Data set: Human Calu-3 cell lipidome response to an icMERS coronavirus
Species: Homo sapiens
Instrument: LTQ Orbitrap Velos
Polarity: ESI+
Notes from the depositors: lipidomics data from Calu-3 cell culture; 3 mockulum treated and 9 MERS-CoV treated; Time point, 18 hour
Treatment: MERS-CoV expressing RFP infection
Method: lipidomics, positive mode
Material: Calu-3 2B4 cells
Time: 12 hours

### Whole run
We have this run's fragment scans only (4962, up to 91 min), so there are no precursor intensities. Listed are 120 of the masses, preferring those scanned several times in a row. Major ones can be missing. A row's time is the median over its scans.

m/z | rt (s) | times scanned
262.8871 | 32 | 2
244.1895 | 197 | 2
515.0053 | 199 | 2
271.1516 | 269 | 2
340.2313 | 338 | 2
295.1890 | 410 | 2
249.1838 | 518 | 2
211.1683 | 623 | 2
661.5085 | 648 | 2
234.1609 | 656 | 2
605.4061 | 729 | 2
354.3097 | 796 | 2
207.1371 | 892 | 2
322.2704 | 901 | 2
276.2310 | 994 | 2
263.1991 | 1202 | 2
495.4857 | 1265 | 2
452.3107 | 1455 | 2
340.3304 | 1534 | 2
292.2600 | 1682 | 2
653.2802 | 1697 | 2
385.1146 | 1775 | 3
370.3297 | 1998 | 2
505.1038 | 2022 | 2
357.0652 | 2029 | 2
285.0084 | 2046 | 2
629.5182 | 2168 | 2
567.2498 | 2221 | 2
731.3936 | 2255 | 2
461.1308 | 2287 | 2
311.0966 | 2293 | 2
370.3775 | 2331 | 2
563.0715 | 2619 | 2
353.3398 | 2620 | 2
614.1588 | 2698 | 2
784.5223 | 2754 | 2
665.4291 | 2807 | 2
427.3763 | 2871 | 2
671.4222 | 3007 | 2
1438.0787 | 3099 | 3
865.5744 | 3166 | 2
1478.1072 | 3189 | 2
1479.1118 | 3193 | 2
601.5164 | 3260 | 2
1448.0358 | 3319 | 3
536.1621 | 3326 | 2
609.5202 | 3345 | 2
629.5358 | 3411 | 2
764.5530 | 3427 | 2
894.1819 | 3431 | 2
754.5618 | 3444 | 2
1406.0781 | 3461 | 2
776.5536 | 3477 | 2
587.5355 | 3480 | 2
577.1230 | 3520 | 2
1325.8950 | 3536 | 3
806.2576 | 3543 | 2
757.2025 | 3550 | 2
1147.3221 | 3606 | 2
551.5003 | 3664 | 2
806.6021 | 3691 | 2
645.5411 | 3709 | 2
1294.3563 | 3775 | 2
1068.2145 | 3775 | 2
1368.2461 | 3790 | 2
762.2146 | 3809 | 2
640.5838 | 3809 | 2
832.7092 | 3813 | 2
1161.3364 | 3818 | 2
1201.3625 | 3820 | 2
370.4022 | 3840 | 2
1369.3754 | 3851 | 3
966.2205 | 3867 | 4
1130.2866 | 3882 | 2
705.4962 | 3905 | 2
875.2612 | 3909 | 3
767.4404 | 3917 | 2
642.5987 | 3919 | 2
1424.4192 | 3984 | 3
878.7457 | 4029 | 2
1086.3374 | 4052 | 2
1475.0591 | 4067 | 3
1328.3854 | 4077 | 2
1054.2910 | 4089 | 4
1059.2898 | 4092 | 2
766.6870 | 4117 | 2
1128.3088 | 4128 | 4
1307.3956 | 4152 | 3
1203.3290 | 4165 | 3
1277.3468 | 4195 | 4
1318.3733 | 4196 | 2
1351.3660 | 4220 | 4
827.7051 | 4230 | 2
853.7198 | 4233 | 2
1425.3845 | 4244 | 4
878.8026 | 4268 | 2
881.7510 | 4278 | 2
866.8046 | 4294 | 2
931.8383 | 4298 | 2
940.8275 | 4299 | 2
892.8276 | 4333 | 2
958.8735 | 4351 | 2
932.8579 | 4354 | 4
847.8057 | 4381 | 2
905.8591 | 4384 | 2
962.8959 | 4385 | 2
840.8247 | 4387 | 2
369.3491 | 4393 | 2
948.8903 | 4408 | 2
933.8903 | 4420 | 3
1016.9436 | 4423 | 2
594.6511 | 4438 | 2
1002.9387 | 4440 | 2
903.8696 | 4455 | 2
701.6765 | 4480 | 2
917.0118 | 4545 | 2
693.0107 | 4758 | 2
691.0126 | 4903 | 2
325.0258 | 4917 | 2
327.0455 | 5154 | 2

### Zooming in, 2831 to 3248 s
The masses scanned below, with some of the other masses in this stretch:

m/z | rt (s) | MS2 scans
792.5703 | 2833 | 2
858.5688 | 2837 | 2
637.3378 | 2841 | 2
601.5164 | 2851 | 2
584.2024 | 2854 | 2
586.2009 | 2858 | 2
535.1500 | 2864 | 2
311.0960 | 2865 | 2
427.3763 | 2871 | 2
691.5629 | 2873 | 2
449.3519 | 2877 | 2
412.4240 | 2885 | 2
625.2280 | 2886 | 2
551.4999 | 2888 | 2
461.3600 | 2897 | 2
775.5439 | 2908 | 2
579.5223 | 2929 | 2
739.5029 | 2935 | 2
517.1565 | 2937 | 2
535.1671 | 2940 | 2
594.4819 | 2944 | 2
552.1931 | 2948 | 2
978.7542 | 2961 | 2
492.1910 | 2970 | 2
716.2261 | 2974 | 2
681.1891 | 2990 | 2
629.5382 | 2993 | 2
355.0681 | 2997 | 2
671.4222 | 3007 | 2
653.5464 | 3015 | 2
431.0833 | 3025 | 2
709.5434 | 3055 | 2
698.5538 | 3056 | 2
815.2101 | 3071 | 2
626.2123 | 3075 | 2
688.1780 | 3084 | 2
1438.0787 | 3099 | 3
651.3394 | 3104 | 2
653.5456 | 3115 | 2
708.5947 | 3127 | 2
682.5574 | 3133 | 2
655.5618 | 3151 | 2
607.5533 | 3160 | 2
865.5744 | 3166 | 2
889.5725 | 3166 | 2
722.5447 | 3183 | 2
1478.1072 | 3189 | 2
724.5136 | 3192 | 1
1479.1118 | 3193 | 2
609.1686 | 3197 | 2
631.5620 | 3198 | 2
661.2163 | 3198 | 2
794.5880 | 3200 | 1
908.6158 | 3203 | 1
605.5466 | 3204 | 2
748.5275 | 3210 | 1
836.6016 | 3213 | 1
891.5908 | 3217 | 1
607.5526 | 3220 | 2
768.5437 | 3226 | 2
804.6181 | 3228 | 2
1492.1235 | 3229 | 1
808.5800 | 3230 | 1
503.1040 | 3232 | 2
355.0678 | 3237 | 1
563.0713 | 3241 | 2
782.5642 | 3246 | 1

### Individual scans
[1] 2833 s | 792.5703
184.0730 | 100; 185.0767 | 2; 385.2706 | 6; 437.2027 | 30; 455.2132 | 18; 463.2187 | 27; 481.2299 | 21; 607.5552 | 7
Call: C42H83NO10P+; most likely C42H82NO10P as [M+H]+. No structure assigned. (p = 0.75). Class: Glycerophospholipids.
Annotated peaks:
385.2706 C18H42O6P+
184.0730 C5H15NO4P+

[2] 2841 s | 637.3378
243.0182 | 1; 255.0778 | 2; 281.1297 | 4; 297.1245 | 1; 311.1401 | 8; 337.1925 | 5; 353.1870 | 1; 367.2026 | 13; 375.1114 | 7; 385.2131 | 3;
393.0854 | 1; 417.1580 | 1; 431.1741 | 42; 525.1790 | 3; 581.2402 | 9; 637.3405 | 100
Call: Ranked ion formulas (unconfirmed): C34H55O7P2+ 0.41.

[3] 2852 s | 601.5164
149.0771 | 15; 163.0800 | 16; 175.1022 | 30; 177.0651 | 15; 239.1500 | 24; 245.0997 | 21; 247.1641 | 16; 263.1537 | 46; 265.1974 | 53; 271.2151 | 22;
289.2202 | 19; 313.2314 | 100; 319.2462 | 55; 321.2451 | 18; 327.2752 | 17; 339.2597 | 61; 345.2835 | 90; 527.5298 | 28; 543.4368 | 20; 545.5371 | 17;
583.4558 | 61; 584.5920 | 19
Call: The ion is C39H69O4+. A better scan would help confirm this.

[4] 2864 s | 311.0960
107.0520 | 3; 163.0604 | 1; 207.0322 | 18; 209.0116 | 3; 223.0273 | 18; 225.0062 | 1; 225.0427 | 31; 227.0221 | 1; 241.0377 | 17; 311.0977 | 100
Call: Reads as siloxane background ion. (p = 0.95)

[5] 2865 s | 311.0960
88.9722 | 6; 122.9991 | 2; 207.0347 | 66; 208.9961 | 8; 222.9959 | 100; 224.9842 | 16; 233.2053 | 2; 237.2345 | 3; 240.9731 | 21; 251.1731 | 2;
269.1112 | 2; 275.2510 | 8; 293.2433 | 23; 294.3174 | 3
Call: Reads as siloxane background ion. A better scan would help confirm this. (p = 0.93)

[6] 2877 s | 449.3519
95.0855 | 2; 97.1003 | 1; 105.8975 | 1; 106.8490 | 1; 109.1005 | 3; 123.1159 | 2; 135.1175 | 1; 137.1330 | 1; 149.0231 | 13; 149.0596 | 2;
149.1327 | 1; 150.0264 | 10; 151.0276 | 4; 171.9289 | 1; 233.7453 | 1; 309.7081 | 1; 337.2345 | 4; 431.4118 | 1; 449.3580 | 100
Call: Low-mass fragments fit 149.1327 C11H17+, 109.1005 C8H13+, 95.0855 C7H11+.

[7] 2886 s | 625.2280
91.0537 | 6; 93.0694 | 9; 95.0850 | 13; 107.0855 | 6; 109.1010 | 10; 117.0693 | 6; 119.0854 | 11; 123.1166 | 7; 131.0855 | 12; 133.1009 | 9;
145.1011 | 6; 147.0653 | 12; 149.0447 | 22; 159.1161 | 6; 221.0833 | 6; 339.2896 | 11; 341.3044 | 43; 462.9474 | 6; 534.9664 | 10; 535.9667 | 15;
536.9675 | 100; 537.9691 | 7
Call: Low-mass fragments fit 159.1161 C12H15+, 147.0653 C6H11O4+, 145.1011 C11H13+, 133.1009 C10H13+, 131.0855 C10H11+, 123.1166 C9H15+, 119.0854 C9H11+, 117.0693 C9H9+, 109.1010 C8H13+, 107.0855 C8H11+, 95.0850 C7H11+, 93.0694 C7H9+, 91.0537 C7H7+.

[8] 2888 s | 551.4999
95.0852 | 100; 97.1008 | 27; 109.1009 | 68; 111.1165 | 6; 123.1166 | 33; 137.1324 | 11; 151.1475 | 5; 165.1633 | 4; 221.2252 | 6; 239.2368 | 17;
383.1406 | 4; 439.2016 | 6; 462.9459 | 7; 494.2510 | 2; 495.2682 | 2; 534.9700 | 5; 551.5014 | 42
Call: The ion is C35H67O4+. (p = 1.00).
Annotated peaks:
551.5014 precursor
239.2368 C16H31O+
221.2252 C16H29+
165.1633 C12H21+
151.1475 C11H19+
137.1324 C10H17+
123.1166 C9H15+
111.1165 C8H15+
109.1009 C8H13+
97.1008 C7H13+
95.0852 C7H11+

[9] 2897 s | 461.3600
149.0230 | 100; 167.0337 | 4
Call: C29H49O4+; most likely C29H48O4 as [M+H]+. No structure assigned. (p = 0.97). Class: Benzene and substituted derivatives.
Annotated peaks:
167.0337 C8H7O4+
149.0230 C8H5O3+
Structure candidates for C29H48O4 [M+H]+, most likely first:
0.25 1-O-decyl 2-O-undecyl benzene-1,2-dicarboxylate, CCCCCCCCCCCOC(=O)c1ccccc1C(=O)OCCCCCCCCCC
0.04 CCCCCCCCCCCCCCOC(=O)c1ccccc1C(=O)OC(C(C)C)C(C)C
0.03 2-O-heptan-2-yl 1-O-tetradecyl benzene-1,2-dicarboxylate, CCCCCCCCCCCCCCOC(=O)c1ccccc1C(=O)OC(C)CCCCC
0.03 1-O-decyl 2-O-(9-methyldecyl) benzene-1,2-dicarboxylate, CCCCCCCCCCOC(=O)c1ccccc1C(=O)OCCCCCCCCC(C)C
0.65 other

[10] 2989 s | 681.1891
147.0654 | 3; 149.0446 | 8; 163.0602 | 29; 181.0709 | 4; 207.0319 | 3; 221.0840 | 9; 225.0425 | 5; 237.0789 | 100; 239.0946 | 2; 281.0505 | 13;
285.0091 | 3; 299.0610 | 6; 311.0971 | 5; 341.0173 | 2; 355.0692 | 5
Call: Ranked ion formulas (unconfirmed): C33H33N2O14+ 0.28. Low-mass fragments fit 163.0602 C6H11O5+, 149.0446 C5H9O5+.

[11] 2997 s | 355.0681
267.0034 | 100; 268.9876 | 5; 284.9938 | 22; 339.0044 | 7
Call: Reads as siloxane background ion. A better scan would help confirm this. (p = 0.93)

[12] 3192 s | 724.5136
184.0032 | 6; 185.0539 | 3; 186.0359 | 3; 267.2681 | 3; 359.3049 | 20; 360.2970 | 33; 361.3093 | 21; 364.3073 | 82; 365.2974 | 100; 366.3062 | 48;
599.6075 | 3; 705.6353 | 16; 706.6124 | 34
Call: Tentative composition C41H73NO7P+. The selected precursor is its M+2 isotope peak.

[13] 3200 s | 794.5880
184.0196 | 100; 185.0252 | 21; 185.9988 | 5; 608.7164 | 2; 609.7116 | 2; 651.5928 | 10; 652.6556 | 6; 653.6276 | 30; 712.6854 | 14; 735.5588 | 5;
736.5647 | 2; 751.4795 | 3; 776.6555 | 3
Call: Tentative composition C42H85NO10P+. A better scan would help confirm this.

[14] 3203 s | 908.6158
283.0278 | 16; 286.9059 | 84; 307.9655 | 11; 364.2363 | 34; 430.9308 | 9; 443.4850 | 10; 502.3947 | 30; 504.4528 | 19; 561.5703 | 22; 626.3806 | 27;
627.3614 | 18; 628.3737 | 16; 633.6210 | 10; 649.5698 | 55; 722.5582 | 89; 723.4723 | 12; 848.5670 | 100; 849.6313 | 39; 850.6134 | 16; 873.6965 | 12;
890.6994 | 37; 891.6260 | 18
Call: Tentative composition C47H91NO13P+. A better scan would help confirm this. (p = 0.73).
Annotated peaks:
850.6134 C45H89NO11P+
722.5582 C42H76NO8+
504.4528 C29H63NO3P+
307.9655 C4H7NO13P+

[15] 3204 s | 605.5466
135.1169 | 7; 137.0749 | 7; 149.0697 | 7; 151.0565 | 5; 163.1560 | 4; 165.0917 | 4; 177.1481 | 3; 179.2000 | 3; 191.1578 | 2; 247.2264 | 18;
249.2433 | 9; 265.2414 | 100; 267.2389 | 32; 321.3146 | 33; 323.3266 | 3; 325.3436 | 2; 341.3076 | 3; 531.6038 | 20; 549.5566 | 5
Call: The ion is C39H73O4+. A better scan would help confirm this.

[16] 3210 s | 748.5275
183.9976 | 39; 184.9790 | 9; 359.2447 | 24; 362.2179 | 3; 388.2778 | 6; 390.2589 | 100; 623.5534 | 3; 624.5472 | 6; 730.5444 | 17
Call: Ranked ion formulas (unconfirmed): C40H79NO7PS+ 0.09.

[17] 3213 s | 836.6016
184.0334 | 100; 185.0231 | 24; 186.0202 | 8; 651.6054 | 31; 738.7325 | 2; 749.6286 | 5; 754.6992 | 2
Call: Tentative composition C48H85NO8P+. The selected precursor is its M+2 isotope peak.

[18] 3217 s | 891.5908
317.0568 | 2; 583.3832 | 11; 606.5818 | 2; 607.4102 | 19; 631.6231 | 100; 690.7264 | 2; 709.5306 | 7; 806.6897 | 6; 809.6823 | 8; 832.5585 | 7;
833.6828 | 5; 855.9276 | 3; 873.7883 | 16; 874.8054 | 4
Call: Tentative composition C47H88O13P+. Another ion of the same compound would help confirm this.

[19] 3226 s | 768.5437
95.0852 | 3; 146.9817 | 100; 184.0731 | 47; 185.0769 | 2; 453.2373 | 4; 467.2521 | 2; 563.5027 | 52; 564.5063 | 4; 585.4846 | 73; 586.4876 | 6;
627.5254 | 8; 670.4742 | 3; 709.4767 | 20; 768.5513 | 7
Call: Tentative composition C41H80NNaO8P+. (p = 0.74).
Annotated peaks:
768.5513 precursor
709.4767 C38H71NaO8P+
585.4846 C36H66NaO4+
563.5027 C36H67O4+
146.9817 C2H5NaO4P+

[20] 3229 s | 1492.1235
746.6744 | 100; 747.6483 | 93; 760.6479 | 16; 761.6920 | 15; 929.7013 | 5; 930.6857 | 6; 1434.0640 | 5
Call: Tentative composition C82H161N2O16P2+. Another ion of the same compound would help confirm this. Much of the strong signal is not assigned to this ion.

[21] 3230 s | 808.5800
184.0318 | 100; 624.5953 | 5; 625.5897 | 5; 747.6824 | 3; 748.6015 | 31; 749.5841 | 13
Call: Tentative composition C46H83NO8P+.

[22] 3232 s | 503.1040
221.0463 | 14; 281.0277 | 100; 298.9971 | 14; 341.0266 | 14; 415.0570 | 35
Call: Reads as siloxane background ion. A better scan would help confirm this. (p = 0.93)

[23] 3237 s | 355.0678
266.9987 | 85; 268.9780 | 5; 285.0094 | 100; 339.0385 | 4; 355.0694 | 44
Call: Reads as siloxane background ion. (p = 0.95)

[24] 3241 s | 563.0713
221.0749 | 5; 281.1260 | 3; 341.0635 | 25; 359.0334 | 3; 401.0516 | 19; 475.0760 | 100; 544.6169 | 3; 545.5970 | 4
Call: Reads as siloxane background ion. A better scan would help confirm this. (p = 0.93)

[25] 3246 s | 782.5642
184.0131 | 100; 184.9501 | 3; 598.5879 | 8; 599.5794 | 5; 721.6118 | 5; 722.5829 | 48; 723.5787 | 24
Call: Probably PC 36:4, C44H80NO8P, as [M+H]+. (p = 0.85)

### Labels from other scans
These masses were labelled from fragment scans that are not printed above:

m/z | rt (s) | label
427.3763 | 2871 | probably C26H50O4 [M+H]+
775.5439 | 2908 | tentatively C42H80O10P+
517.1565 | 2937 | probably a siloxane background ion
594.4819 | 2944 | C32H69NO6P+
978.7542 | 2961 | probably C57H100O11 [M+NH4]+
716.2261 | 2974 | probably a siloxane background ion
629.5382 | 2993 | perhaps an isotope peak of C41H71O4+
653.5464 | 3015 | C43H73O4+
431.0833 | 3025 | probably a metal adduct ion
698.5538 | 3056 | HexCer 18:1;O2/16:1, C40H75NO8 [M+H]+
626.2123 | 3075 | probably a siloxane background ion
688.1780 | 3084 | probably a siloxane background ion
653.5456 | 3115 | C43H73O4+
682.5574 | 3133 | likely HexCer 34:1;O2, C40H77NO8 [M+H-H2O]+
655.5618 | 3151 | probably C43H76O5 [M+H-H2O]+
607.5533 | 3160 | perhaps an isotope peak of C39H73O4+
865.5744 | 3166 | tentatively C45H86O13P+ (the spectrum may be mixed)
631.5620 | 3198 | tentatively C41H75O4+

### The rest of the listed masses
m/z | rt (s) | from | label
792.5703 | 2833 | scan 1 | probably C42H82NO10P [M+H]+
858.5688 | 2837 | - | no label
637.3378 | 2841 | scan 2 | no label
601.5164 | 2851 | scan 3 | probably C39H69O4+
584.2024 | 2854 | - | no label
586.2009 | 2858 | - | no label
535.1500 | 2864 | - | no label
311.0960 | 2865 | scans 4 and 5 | probably a siloxane background ion
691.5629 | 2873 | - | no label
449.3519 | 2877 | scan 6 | no label
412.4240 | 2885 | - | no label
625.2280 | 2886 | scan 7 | no label
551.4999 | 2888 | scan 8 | C35H67O4+
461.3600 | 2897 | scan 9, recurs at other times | probably C29H48O4 [M+H]+ (perhaps background, or a peak's tail)
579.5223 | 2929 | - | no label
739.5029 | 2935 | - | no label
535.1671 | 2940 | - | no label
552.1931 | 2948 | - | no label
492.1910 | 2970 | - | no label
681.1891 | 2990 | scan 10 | no label
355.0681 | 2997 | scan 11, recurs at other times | probably a siloxane background ion (perhaps background, or a peak's tail)
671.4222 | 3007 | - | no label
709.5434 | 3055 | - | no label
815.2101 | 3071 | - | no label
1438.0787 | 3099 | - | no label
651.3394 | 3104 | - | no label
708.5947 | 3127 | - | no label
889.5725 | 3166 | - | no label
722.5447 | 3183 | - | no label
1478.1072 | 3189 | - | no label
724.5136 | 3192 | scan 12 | perhaps an isotope peak of C41H73NO7P+
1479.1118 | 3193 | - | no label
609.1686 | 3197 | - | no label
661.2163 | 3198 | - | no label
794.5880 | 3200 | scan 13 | tentatively C42H85NO10P+
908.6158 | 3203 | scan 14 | tentatively C47H91NO13P+
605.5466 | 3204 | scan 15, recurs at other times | probably C39H73O4+ (perhaps background, or a peak's tail)
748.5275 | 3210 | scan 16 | no label
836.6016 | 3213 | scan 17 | perhaps an isotope peak of C48H85NO8P+
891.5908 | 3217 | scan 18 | tentatively C47H88O13P+
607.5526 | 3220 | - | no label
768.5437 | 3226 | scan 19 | tentatively C41H80NNaO8P+
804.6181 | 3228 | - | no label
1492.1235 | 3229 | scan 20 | tentatively C82H161N2O16P2+ (the spectrum may be mixed)
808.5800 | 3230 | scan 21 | tentatively C46H83NO8P+
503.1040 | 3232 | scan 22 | probably a siloxane background ion
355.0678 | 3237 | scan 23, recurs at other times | probably a siloxane background ion (perhaps background, or a peak's tail)
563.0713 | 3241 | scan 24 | probably a siloxane background ion
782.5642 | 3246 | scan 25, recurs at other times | likely PC 36:4, C44H80NO8P [M+H]+ (perhaps background, or a peak's tail)